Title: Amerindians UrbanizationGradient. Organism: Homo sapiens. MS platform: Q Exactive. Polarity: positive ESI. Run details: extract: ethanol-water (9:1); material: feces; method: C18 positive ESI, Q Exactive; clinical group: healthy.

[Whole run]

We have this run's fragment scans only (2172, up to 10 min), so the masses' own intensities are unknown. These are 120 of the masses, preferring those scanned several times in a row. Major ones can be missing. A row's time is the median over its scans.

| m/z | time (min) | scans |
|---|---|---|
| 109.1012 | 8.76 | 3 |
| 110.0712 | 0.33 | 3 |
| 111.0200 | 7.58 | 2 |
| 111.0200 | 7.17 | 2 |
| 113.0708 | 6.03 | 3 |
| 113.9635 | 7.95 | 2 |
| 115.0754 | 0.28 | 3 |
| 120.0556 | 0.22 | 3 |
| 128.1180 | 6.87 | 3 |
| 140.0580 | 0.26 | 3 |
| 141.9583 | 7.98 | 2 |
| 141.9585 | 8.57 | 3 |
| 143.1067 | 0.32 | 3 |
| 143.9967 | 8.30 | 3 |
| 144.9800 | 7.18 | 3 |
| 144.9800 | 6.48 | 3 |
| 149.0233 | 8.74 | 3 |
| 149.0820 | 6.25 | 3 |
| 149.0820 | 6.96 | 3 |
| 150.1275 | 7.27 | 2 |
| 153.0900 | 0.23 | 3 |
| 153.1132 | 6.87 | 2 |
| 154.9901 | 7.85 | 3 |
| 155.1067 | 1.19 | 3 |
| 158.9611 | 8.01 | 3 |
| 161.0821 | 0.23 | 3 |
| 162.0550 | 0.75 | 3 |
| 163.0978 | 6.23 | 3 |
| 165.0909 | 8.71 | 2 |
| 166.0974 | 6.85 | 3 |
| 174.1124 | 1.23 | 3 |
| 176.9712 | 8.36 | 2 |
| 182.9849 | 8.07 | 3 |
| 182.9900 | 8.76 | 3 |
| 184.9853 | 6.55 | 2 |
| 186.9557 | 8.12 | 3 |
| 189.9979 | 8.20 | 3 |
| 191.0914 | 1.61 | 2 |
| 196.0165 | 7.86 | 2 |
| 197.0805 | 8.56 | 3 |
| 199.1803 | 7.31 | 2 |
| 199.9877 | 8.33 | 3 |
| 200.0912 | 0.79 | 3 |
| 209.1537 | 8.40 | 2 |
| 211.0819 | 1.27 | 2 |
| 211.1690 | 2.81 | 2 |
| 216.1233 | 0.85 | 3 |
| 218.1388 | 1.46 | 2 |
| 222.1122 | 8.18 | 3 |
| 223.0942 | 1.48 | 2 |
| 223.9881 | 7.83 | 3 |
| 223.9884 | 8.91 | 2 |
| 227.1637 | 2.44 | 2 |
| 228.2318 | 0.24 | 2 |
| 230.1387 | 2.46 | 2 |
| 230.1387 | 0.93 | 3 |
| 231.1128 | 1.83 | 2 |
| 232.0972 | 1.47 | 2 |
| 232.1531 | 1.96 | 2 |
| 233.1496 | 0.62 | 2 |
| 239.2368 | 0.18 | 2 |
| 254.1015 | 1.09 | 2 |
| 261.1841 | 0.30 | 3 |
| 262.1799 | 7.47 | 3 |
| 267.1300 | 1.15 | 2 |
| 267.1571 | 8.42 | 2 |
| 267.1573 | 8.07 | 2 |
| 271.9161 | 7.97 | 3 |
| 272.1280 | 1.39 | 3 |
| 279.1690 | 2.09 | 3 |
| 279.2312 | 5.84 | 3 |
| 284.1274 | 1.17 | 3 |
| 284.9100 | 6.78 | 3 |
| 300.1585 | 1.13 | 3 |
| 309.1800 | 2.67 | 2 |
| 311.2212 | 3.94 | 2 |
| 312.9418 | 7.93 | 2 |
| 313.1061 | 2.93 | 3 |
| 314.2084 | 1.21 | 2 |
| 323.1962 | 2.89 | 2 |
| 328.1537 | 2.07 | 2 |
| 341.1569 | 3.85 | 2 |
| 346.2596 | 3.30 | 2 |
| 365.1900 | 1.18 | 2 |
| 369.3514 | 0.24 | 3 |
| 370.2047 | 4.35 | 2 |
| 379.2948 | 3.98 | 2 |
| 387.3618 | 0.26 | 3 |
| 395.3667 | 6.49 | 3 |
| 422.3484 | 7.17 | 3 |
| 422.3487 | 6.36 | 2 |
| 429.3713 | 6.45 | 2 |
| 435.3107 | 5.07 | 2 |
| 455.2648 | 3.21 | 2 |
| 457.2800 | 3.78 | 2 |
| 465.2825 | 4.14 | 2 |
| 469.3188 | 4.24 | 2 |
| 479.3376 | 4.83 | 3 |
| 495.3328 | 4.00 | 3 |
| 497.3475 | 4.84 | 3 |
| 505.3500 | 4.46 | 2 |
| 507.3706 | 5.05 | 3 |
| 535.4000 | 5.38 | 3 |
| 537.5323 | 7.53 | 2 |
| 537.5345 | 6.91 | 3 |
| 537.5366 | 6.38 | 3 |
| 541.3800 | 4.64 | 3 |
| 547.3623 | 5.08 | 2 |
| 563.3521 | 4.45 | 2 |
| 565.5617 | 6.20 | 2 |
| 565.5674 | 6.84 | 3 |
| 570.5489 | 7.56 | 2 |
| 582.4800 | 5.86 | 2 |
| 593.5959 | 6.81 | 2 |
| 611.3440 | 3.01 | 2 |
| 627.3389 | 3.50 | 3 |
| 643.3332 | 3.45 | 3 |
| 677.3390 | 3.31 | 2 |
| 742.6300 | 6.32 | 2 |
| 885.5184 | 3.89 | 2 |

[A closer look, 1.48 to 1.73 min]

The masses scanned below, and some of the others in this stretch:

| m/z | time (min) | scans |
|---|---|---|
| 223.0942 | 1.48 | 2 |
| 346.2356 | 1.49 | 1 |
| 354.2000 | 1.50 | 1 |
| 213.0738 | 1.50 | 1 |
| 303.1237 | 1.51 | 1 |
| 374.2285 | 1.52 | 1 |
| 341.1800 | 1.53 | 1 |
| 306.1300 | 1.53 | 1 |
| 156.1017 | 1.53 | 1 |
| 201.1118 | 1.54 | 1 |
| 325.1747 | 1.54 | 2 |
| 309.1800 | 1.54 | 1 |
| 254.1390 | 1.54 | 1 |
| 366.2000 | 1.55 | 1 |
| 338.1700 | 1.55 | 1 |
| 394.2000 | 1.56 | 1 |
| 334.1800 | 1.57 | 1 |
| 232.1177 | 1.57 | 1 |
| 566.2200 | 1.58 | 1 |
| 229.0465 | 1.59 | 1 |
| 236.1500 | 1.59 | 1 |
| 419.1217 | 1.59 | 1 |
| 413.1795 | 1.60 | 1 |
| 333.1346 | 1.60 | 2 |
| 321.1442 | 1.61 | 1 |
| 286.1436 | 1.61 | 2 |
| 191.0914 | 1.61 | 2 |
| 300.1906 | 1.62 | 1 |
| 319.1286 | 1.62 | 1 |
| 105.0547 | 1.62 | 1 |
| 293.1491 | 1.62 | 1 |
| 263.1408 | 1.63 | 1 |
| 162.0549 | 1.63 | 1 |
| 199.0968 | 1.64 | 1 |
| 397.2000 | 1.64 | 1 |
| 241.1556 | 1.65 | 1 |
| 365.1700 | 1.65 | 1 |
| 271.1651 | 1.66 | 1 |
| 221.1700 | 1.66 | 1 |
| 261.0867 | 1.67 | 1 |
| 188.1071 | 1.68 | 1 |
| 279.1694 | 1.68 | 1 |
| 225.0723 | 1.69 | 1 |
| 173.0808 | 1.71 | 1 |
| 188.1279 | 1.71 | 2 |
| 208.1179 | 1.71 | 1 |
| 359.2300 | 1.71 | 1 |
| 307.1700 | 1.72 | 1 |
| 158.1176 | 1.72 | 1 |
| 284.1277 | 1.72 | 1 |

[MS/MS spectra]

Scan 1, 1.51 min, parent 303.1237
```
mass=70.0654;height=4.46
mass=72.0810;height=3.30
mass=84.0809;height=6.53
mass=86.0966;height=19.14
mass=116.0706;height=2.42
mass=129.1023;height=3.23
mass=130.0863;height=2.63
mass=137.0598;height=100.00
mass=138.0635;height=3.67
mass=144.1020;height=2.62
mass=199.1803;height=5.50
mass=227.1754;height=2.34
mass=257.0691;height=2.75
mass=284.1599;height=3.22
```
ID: Low-mass fragments fit 86.0966 C5H12N+, 84.0809 C5H10N+.

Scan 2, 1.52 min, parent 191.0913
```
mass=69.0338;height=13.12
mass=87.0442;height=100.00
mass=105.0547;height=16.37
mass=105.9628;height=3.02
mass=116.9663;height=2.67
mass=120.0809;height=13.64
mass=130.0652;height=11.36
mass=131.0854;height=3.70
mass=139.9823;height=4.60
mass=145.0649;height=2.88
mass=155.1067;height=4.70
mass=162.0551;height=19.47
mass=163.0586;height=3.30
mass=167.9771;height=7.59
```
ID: Candidate ion formulas, none certain: C8H15O5+, score 0.27. Low-mass fragments fit 120.0809 C8H10N+, 105.0547 C4H9O3+, 87.0442 C4H7O2+, 69.0338 C4H5O+.

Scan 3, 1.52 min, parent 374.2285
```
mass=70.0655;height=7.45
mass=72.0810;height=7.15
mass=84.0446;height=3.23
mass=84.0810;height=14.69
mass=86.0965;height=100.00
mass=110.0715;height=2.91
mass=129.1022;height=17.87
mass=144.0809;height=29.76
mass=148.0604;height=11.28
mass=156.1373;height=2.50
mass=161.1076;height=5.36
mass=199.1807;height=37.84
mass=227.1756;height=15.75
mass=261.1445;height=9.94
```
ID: Tentatively Ile-Ile-Glu, CCC(C)C(N)C(=O)NC(C(=O)NC(CCC(=O)O)C(=O)O)C(C)CC or a related isomer (C17H31N3O6, [M+H]+). Confidence 0.51.
Peaks: 261.1445 C11H21N2O5+ | 227.1756 C12H23N2O2+ | 199.1807 C11H23N2O+ | 161.1076 C10H13N2+ | 148.0604 C5H10NO4+ | 144.0809 C10H10N+ | 129.1022 C6H13N2O+ | 86.0965 C5H12N+ | 84.0810 C5H10N+ | 72.0810 C4H10N+ | 70.0655 C4H8N+
Ranked candidates for C17H31N3O6 [M+H]+: Ile-Ile-Glu, CCC(C)C(N)C(=O)NC(C(=O)NC(CCC(=O)O)C(=O)O)C(C)CC 0.16 | Leu-Leu-Glu, CC(C)CC(N)C(=O)NC(CC(C)C)C(=O)NC(CCC(=O)O)C(=O)O 0.10 | Ile-Leu-Glu, CCC(C)C(N)C(=O)NC(CC(C)C)C(=O)NC(CCC(=O)O)C(=O)O 0.07 | Leu-Ile-Glu, CCC(C)C(NC(=O)C(N)CC(C)C)C(=O)NC(CCC(=O)O)C(=O)O 0.05 | other 0.62

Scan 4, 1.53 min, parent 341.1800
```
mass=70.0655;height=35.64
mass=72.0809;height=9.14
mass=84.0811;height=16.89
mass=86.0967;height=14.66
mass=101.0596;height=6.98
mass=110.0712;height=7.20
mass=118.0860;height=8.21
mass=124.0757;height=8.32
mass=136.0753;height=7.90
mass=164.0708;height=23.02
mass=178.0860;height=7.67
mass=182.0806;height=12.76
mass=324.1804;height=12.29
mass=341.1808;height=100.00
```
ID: Low-mass fragments fit 124.0757 C7H10NO+, 118.0860 C5H12NO2+, 110.0712 C5H8N3+, 86.0967 C5H12N+, 84.0811 C5H10N+, 72.0809 C4H10N+, 70.0655 C4H8N+.

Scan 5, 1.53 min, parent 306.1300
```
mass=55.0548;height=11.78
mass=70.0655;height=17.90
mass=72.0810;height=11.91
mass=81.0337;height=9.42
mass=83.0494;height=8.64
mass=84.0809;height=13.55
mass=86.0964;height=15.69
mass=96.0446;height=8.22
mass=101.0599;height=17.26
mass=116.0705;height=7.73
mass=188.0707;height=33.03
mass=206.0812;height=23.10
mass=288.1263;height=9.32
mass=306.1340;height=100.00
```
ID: Low-mass fragments fit 116.0705 C5H10NO2+, 101.0599 C5H9O2+, 96.0446 C5H6NO+, 86.0964 C5H12N+, 84.0809 C5H10N+, 83.0494 C5H7O+, 81.0337 C5H5O+, 72.0810 C4H10N+, 70.0655 C4H8N+, 55.0548 C4H7+.

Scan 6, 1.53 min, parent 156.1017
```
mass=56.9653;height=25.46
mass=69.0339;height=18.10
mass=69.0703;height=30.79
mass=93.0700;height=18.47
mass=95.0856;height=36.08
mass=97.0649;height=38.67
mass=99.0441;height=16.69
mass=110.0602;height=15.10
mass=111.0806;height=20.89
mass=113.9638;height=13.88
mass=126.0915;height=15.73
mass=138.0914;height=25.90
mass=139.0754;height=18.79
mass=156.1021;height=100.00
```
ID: Best ion formula, uncertain: C8H14NO2+. Confidence 0.90.
Peaks: 156.1021 C8H14NO2+ (precursor) | 139.0754 C8H11O2+ loss of NH3 | 138.0914 C8H12NO+ loss of H2O | 126.0915 C7H12NO+ loss of CH2O | 111.0806 C7H11O+ loss of CH3NO | 110.0602 C6H8NO+ loss of C2H6O | 99.0441 C5H7O2+ loss of C3H7N | 97.0649 C6H9O+ loss of C2H5NO | 95.0856 C7H11+ loss of CH3NO2 | 93.0700 C7H9+ loss of CH5NO2 | 69.0703 C5H9+ loss of C3H5NO2 | 69.0339 C4H5O+ loss of C4H9NO

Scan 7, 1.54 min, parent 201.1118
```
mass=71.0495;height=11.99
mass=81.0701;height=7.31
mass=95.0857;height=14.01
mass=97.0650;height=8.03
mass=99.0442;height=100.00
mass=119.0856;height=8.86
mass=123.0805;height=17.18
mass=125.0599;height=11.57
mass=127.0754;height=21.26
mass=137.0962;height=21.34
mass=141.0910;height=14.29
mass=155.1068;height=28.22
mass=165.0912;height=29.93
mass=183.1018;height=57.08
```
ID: Likely formula C10H16O4 ([M+H]+, ion C10H17O4+). Confidence 0.91.
Peaks: 183.1018 C10H15O3+ loss of H2O | 165.0912 C10H13O2+ loss of 2 H2O | 155.1068 C9H15O2+ loss of CH2O2 | 141.0910 C8H13O2+ loss of C2H4O2 | 137.0962 C9H13O+ loss of CH2O2 + H2O | 127.0754 C7H11O2+ loss of C3H6O2 | 125.0599 C7H9O2+ loss of C3H8O2 | 123.0805 C8H11O+ loss of C2H6O3 | 119.0856 C9H11+ | 99.0442 C5H7O2+ | 97.0650 C6H9O+ | 95.0857 C7H11+ | 81.0701 C6H9+ | 71.0495 C4H7O+
Ranked candidates for C10H16O4 [M+H]+: 6,9-dioxo-decanoic acid, CC(=O)CCC(=O)CCCCC(=O)O 0.31 | other 0.69

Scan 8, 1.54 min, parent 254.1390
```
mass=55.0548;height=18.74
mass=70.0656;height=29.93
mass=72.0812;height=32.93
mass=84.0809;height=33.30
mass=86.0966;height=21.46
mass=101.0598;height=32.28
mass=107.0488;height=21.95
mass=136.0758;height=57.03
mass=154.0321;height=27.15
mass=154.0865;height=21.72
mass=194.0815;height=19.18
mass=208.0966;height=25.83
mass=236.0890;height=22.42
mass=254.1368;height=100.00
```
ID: Candidate ion formulas, none certain: C13H20NO4+, score 0.80. The first would be C13H19NO4 as [M+H]+. Assuming C13H20NO4+: assigned product ions: 208.0966 C11H14NO3+, 194.0815 C10H12NO3+, 154.0865 C8H12NO2+, 136.0758 C8H10NO+, 107.0488 C7H7O+, 101.0598 C5H9O2+, 86.0966 C5H12N+, 84.0809 C5H10N+, 72.0812 C4H10N+, 70.0656 C4H8N+, 55.0548 C4H7+. Neutral losses: C2H6O to 208.0966.

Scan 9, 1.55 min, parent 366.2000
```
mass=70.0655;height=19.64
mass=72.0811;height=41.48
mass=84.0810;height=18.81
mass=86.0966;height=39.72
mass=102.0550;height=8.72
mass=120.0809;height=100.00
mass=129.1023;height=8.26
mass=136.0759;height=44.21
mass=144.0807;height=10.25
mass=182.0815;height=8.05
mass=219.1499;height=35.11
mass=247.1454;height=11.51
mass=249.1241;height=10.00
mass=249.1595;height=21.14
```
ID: Likely formula C18H27N3O5 ([M+H]+, ion C18H28N3O5+). This scan alone may not settle the call. Confidence 0.71.
Peaks: 249.1595 C14H21N2O2+ | 249.1241 C13H17N2O3+ | 219.1499 C13H19N2O+ | 182.0815 C9H12NO3+ | 144.0807 C10H10N+ | 136.0759 C8H10NO+ | 129.1023 C6H13N2O+ | 120.0809 C8H10N+ | 102.0550 C4H8NO2+ | 86.0966 C5H12N+ | 84.0810 C5H10N+ | 72.0811 C4H10N+ | 70.0655 C4H8N+
Ranked candidates for C18H27N3O5 [M+H]+: Val-Phe-Thr, CC(C)C(N)C(=O)NC(Cc1ccccc1)C(=O)NC(C(=O)O)C(C)O 0.43 | other 0.57

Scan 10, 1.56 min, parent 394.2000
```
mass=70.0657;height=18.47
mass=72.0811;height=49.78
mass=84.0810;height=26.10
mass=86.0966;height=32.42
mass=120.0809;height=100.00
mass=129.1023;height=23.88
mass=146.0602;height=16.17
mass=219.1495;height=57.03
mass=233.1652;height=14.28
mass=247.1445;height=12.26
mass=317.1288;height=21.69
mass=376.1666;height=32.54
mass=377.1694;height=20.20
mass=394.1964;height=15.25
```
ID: Candidate ion formulas, none certain: C16H32N3O6S+, score 0.35. Low-mass fragments fit 129.1023 C6H13N2O+, 120.0809 C8H10N+, 86.0966 C5H12N+, 84.0810 C5H10N+, 72.0811 C4H10N+, 70.0657 C4H8N+.

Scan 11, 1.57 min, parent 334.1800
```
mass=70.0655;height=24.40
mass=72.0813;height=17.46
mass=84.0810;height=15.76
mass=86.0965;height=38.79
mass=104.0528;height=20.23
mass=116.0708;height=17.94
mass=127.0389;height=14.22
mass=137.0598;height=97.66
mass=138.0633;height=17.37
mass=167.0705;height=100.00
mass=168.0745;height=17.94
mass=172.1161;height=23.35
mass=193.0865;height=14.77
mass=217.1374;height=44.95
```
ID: Likely formula C14H27N3O4S ([M+H]+, ion C14H28N3O4S+). This scan alone may not settle the call. Confidence 0.87.
Peaks: 217.1374 C10H21N2OS+ | 193.0865 C11H13O3+ | 172.1161 C9H18NS+ | 167.0705 C9H11O3+ | 137.0598 C8H9O2+ | 127.0389 C6H7O3+ | 116.0708 C5H10NO2+ | 104.0528 C4H10NS+ | 86.0965 C5H12N+ | 84.0810 C5H10N+ | 72.0813 C4H10N+ | 70.0655 C4H8N+
Ranked candidates for C14H27N3O4S [M+H]+: Met-Leu-Ala, CSCCC(N)C(=O)NC(CC(C)C)C(=O)NC(C)C(=O)O 0.11 | Met-Ile-Ala, CCC(C)C(NC(=O)C(N)CCSC)C(=O)NC(C)C(=O)O 0.07 | other 0.82

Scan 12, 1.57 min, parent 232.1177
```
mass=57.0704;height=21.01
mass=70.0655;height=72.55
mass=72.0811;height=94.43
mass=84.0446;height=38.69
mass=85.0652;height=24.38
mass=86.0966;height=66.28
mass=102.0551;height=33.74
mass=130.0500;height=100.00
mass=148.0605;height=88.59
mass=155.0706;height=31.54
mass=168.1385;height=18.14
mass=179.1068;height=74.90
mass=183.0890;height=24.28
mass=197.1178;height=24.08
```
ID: Likely formula C10H17NO5 ([M+H]+, ion C10H18NO5+). Confidence 0.99. Class: Carboxylic acids and derivatives.
Peaks: 183.0890 C9H13NO3+• | 155.0706 C8H11O3+ loss of C2H7NO2 | 148.0605 C5H10NO4+ loss of C5H8O | 130.0500 C5H8NO3+ | 102.0551 C4H8NO2+ | 86.0966 C5H12N+ | 85.0652 C5H9O+ | 84.0446 C4H6NO+ | 72.0811 C4H10N+ | 70.0655 C4H8N+ | 57.0704 C4H9+
Ranked candidates for C10H17NO5 [M+H]+: CC(C)CC(=O)NC(CCC(=O)O)C(=O)O 0.25 | Glu-C5:0, CCCCC(=O)NC(CCC(=O)O)C(=O)O (in silico) 0.04 | other 0.71

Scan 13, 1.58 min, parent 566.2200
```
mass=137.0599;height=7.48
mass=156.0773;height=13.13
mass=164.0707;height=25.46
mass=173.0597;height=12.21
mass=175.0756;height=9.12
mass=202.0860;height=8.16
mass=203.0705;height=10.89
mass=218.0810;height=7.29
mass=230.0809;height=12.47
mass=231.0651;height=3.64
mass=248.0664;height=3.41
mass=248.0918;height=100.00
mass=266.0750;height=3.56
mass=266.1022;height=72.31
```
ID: Candidate ion formulas, none certain: C22H36N3O14+, score 0.11.

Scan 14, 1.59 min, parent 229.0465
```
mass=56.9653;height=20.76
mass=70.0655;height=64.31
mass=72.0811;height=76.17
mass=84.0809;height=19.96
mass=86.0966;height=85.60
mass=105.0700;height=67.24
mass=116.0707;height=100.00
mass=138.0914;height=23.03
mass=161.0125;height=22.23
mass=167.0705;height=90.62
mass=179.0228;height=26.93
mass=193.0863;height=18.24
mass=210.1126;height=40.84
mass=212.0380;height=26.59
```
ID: Low-mass fragments fit 105.0700 C8H9+, 70.0655 C4H8N+.

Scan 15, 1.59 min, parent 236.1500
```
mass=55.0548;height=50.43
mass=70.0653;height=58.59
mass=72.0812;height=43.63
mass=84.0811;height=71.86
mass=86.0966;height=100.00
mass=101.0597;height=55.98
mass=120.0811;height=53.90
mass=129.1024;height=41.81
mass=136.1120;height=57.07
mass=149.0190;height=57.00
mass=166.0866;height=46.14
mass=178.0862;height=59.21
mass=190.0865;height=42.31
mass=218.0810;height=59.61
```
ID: Low-mass fragments fit 129.1024 C6H13N2O+, 101.0597 C5H9O2+, 86.0966 C5H12N+, 84.0811 C5H10N+, 72.0812 C4H10N+, 70.0653 C4H8N+, 55.0548 C4H7+.

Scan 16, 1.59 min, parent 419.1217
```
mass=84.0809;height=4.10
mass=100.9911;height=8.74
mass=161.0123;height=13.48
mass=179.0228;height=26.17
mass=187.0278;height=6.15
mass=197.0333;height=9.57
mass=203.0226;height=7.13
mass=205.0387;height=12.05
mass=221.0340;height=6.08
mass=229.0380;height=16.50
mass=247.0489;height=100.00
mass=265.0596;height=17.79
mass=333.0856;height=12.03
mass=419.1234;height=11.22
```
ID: Reads as metal adduct ion. Confidence 0.65.

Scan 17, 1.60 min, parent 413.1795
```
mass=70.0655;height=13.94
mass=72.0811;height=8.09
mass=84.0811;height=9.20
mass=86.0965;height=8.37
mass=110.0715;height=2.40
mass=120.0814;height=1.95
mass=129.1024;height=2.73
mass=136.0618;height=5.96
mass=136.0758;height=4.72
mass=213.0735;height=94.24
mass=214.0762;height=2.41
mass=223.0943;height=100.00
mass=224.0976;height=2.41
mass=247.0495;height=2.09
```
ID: Low-mass fragments fit 136.0618 C5H6N5+, 86.0965 C5H12N+, 84.0811 C5H10N+, 72.0811 C4H10N+, 70.0655 C4H8N+.

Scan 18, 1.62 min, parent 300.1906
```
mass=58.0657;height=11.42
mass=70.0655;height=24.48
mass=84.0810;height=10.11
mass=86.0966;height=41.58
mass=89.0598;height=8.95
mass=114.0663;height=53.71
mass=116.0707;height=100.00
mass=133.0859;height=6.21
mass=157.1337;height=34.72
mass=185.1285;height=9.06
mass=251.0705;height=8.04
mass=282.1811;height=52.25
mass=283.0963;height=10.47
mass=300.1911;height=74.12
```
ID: Likely formula C14H25N3O4 ([M+H]+, ion C14H26N3O4+). Confidence 0.71.
Peaks: 300.1911 C14H26N3O4+ (precursor) | 282.1811 C14H24N3O3+ loss of H2O | 185.1285 C9H17N2O2+ | 157.1337 C8H17N2O+ | 116.0707 C5H10NO2+ | 114.0663 C4H8N3O+ | 86.0966 C5H12N+ | 84.0810 C5H10N+ | 70.0655 C4H8N+ | 58.0657 C3H8N+

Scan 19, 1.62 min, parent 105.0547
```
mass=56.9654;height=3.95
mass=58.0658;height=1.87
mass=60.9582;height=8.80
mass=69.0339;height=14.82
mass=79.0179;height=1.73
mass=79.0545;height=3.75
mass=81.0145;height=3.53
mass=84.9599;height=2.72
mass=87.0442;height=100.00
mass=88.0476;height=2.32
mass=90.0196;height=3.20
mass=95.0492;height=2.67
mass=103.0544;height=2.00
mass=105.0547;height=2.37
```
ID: Likely formula C4H8O3 ([M+H]+, ion C4H9O3+). Confidence 0.72.
Peaks: 105.0547 C4H9O3+ (precursor) | 87.0442 C4H7O2+ loss of H2O | 69.0339 C4H5O+ loss of 2 H2O
Ranked candidates for C4H8O3 [M+H]+: 4-Hydroxybutyric acid, O=C(O)CCCO 0.11 | other 0.89

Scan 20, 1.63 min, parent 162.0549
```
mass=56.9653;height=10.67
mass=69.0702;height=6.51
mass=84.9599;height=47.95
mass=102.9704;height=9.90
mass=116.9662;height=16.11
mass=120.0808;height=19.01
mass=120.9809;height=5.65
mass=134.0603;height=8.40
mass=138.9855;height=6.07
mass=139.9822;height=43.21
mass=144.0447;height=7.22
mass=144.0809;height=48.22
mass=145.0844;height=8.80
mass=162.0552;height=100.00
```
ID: Ion formula C9H8NO2+; adduct and structure open. This scan alone may not settle the call. Some main peaks are unassigned, so the spectrum may be mixed.

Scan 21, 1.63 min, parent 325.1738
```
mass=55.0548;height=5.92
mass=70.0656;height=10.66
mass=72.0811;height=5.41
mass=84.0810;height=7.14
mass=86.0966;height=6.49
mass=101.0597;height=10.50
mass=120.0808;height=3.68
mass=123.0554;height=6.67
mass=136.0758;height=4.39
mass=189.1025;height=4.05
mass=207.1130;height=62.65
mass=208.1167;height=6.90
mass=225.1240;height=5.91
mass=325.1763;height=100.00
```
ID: Best ion formula, uncertain: C16H25N2O5+. This scan alone may not settle the call. Confidence 0.52.
Peaks: 325.1763 C16H25N2O5+ (precursor) | 225.1240 C11H17N2O3+ | 207.1130 C11H15N2O2+ | 189.1025 C11H13N2O+ | 136.0758 C8H10NO+ | 123.0554 C6H7N2O+ | 120.0808 C8H10N+ | 101.0597 C5H9O2+ | 86.0966 C5H12N+ | 84.0810 C5H10N+ | 72.0811 C4H10N+ | 70.0656 C4H8N+ | 55.0548 C4H7+

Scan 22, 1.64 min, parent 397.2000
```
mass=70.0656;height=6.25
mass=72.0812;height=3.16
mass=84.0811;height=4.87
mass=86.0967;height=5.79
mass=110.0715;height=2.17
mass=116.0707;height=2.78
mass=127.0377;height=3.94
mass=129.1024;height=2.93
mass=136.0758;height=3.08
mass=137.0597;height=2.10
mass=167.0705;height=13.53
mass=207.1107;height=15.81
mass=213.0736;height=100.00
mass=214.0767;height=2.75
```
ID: Low-mass fragments fit 86.0967 C5H12N+, 70.0656 C4H8N+.

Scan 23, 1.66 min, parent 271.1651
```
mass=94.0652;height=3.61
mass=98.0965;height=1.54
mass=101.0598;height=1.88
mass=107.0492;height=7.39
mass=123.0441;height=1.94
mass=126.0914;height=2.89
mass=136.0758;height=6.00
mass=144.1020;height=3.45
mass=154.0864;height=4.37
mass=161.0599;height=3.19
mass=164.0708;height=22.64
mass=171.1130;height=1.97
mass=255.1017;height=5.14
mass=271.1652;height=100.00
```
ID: Best ion formula, uncertain: C13H23N2O4+. This ion alone may not settle the call. Confidence 0.69.
Peaks: 271.1652 C13H23N2O4+ (precursor) | 171.1130 C8H15N2O2+ | 161.0599 C10H9O2+ | 154.0864 C8H12NO2+ | 144.1020 C7H14NO2+ | 136.0758 C8H10NO+ | 126.0914 C7H12NO+ | 123.0441 C7H7O2+ | 107.0492 C7H7O+ | 101.0598 C5H9O2+ | 98.0965 C6H12N+ | 94.0652 C6H8N+

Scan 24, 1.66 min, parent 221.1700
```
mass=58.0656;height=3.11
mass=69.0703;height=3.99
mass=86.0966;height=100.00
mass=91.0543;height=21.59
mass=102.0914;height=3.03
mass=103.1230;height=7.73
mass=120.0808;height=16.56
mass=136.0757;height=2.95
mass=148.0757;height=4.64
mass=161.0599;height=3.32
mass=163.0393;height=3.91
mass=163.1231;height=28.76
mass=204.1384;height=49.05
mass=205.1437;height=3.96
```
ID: Low-mass fragments fit 103.1230 C5H15N2+, 86.0966 C5H12N+.

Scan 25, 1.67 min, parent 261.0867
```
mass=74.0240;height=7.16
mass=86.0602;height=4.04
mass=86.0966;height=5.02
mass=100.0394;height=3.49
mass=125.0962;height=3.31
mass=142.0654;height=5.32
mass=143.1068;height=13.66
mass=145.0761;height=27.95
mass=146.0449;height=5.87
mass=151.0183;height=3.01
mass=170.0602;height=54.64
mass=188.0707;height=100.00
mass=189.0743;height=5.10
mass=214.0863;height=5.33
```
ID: Likely O=C(O)C1Cc2c([nH]c3ccccc23)C(C(=O)O)N1 (C13H12N2O4, [M+H]+). Confidence 0.71.
Peaks: 188.0707 C11H10NO2+ loss of C2H3NO2 | 170.0602 C11H8NO+ loss of C2H5NO3 | 146.0449 C5H8NO4+ | 145.0761 C9H9N2+ | 142.0654 C10H8N+ | 86.0602 C4H8NO+ | 74.0240 C2H4NO2+
Ranked candidates for C13H12N2O4 [M+H]+: O=C(O)C1Cc2c([nH]c3ccccc23)C(C(=O)O)N1 0.71 | other 0.29

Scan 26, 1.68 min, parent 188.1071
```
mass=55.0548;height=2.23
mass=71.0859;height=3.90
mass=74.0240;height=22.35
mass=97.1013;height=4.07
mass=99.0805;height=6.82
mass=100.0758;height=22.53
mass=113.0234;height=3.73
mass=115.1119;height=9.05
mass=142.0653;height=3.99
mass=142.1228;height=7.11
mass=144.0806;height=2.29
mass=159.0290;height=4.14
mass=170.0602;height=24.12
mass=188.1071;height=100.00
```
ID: Best ion formula, uncertain: C12H14NO+. This scan alone may not settle the call.

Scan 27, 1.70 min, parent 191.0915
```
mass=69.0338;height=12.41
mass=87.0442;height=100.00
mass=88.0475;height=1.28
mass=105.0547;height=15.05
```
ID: Likely formula C8H14O5 ([M+H]+, ion C8H15O5+). Confidence 0.96.
Peaks: 105.0547 C4H9O3+ loss of C4H6O2 | 87.0442 C4H7O2+ | 69.0338 C4H5O+
Ranked candidates for C8H14O5 [M+H]+: CC(O)CC(=O)OC(C)CC(=O)O 0.26 | other 0.74

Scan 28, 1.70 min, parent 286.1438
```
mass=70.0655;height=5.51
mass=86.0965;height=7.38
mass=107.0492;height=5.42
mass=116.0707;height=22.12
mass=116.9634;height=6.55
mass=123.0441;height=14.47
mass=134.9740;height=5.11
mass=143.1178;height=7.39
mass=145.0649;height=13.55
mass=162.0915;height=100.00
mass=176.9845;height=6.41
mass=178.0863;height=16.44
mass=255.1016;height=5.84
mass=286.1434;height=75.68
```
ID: Likely formula C17H19NO3 ([M+H]+, ion C17H20NO3+). Confidence 0.99. Class: Isoquinolines and derivatives.
Peaks: 286.1434 C17H20NO3+ (precursor) | 255.1016 C16H15O3+ loss of CH5N | 178.0863 C10H12NO2+ | 162.0915 C10H12NO+ | 145.0649 C10H9O+ | 123.0441 C7H7O2+ | 116.0707 C5H10NO2+ | 107.0492 C7H7O+ | 86.0965 C5H12N+ | 70.0655 C4H8N+

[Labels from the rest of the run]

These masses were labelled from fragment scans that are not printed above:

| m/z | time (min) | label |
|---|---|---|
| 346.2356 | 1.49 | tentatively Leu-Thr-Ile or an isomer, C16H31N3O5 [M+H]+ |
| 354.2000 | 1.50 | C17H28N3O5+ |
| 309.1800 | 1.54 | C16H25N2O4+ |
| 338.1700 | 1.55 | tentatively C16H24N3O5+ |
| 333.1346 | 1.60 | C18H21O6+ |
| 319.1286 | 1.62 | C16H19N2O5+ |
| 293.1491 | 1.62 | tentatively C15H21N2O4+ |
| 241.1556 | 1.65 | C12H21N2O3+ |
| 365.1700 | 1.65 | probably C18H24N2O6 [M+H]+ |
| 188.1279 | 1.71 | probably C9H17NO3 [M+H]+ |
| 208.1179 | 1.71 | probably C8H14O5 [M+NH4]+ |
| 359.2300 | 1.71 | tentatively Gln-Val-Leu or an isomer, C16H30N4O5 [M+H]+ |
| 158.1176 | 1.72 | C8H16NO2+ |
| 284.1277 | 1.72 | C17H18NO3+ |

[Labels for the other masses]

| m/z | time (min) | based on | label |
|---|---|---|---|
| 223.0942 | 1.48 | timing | probably [M+Na]+ of the molecule that gives 201.1118 (C10H16O4) |
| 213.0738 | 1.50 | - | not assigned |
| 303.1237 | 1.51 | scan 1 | not assigned |
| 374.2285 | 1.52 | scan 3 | tentatively Ile-Ile-Glu or an isomer, C17H31N3O6 [M+H]+ |
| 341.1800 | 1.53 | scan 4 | not assigned |
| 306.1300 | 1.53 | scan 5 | not assigned |
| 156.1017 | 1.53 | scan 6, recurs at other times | tentatively C8H14NO2+ (perhaps background, or a peak's tail) |
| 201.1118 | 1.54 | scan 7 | probably C10H16O4 [M+H]+ |
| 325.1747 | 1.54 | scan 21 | tentatively C16H25N2O5+ |
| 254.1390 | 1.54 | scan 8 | not assigned |
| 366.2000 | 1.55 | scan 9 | probably C18H27N3O5 [M+H]+ |
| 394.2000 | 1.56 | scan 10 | not assigned |
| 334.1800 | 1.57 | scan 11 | probably C14H27N3O4S [M+H]+ |
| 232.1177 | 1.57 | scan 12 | probably C10H17NO5 [M+H]+ |
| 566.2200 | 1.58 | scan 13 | not assigned |
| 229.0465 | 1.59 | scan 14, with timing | probably [M+K]+ of the molecule that gives 191.0914 (C8H14O5) |
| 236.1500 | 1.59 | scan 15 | not assigned |
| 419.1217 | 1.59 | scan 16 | probably a metal adduct ion |
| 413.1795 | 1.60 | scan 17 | not assigned |
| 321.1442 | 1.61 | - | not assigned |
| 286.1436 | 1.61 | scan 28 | probably C17H19NO3 [M+H]+ |
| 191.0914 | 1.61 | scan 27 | probably C8H14O5 [M+H]+ |
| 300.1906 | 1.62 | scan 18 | probably C14H25N3O4 [M+H]+ |
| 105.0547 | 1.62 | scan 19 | probably C4H8O3 [M+H]+ |
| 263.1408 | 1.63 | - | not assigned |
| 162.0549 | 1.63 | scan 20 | probably C9H8NO2+ (the spectrum may be mixed) |
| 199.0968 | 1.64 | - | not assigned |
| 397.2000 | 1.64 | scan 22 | not assigned |
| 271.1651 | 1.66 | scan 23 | tentatively C13H23N2O4+ |
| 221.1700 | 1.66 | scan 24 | not assigned |
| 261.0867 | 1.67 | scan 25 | likely O=C(O)C1Cc2c([nH]c3ccccc23)C(C(=O)O)N1, C13H12N2O4 [M+H]+ |
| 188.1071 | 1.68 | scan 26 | tentatively C12H14NO+ |
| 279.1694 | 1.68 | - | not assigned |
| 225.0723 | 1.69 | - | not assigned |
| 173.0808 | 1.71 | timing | probably [M+H-H2O]+ of the molecule that gives 208.1179 (C8H14O5) |
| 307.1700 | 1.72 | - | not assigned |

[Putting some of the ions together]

- At 1.54 min, 2 masses probably come from one molecule, C10H16O4: 201.1118 [M+H]+ and 223.0942 [M+Na]+.
- At 1.61 min, 2 masses probably come from one molecule, C8H14O5: 191.0914 [M+H]+ and 229.0465 [M+K]+.
- At 1.71 min, 2 masses probably come from one molecule, C8H14O5: 208.1179 [M+NH4]+ and 173.0808 [M+H-H2O]+.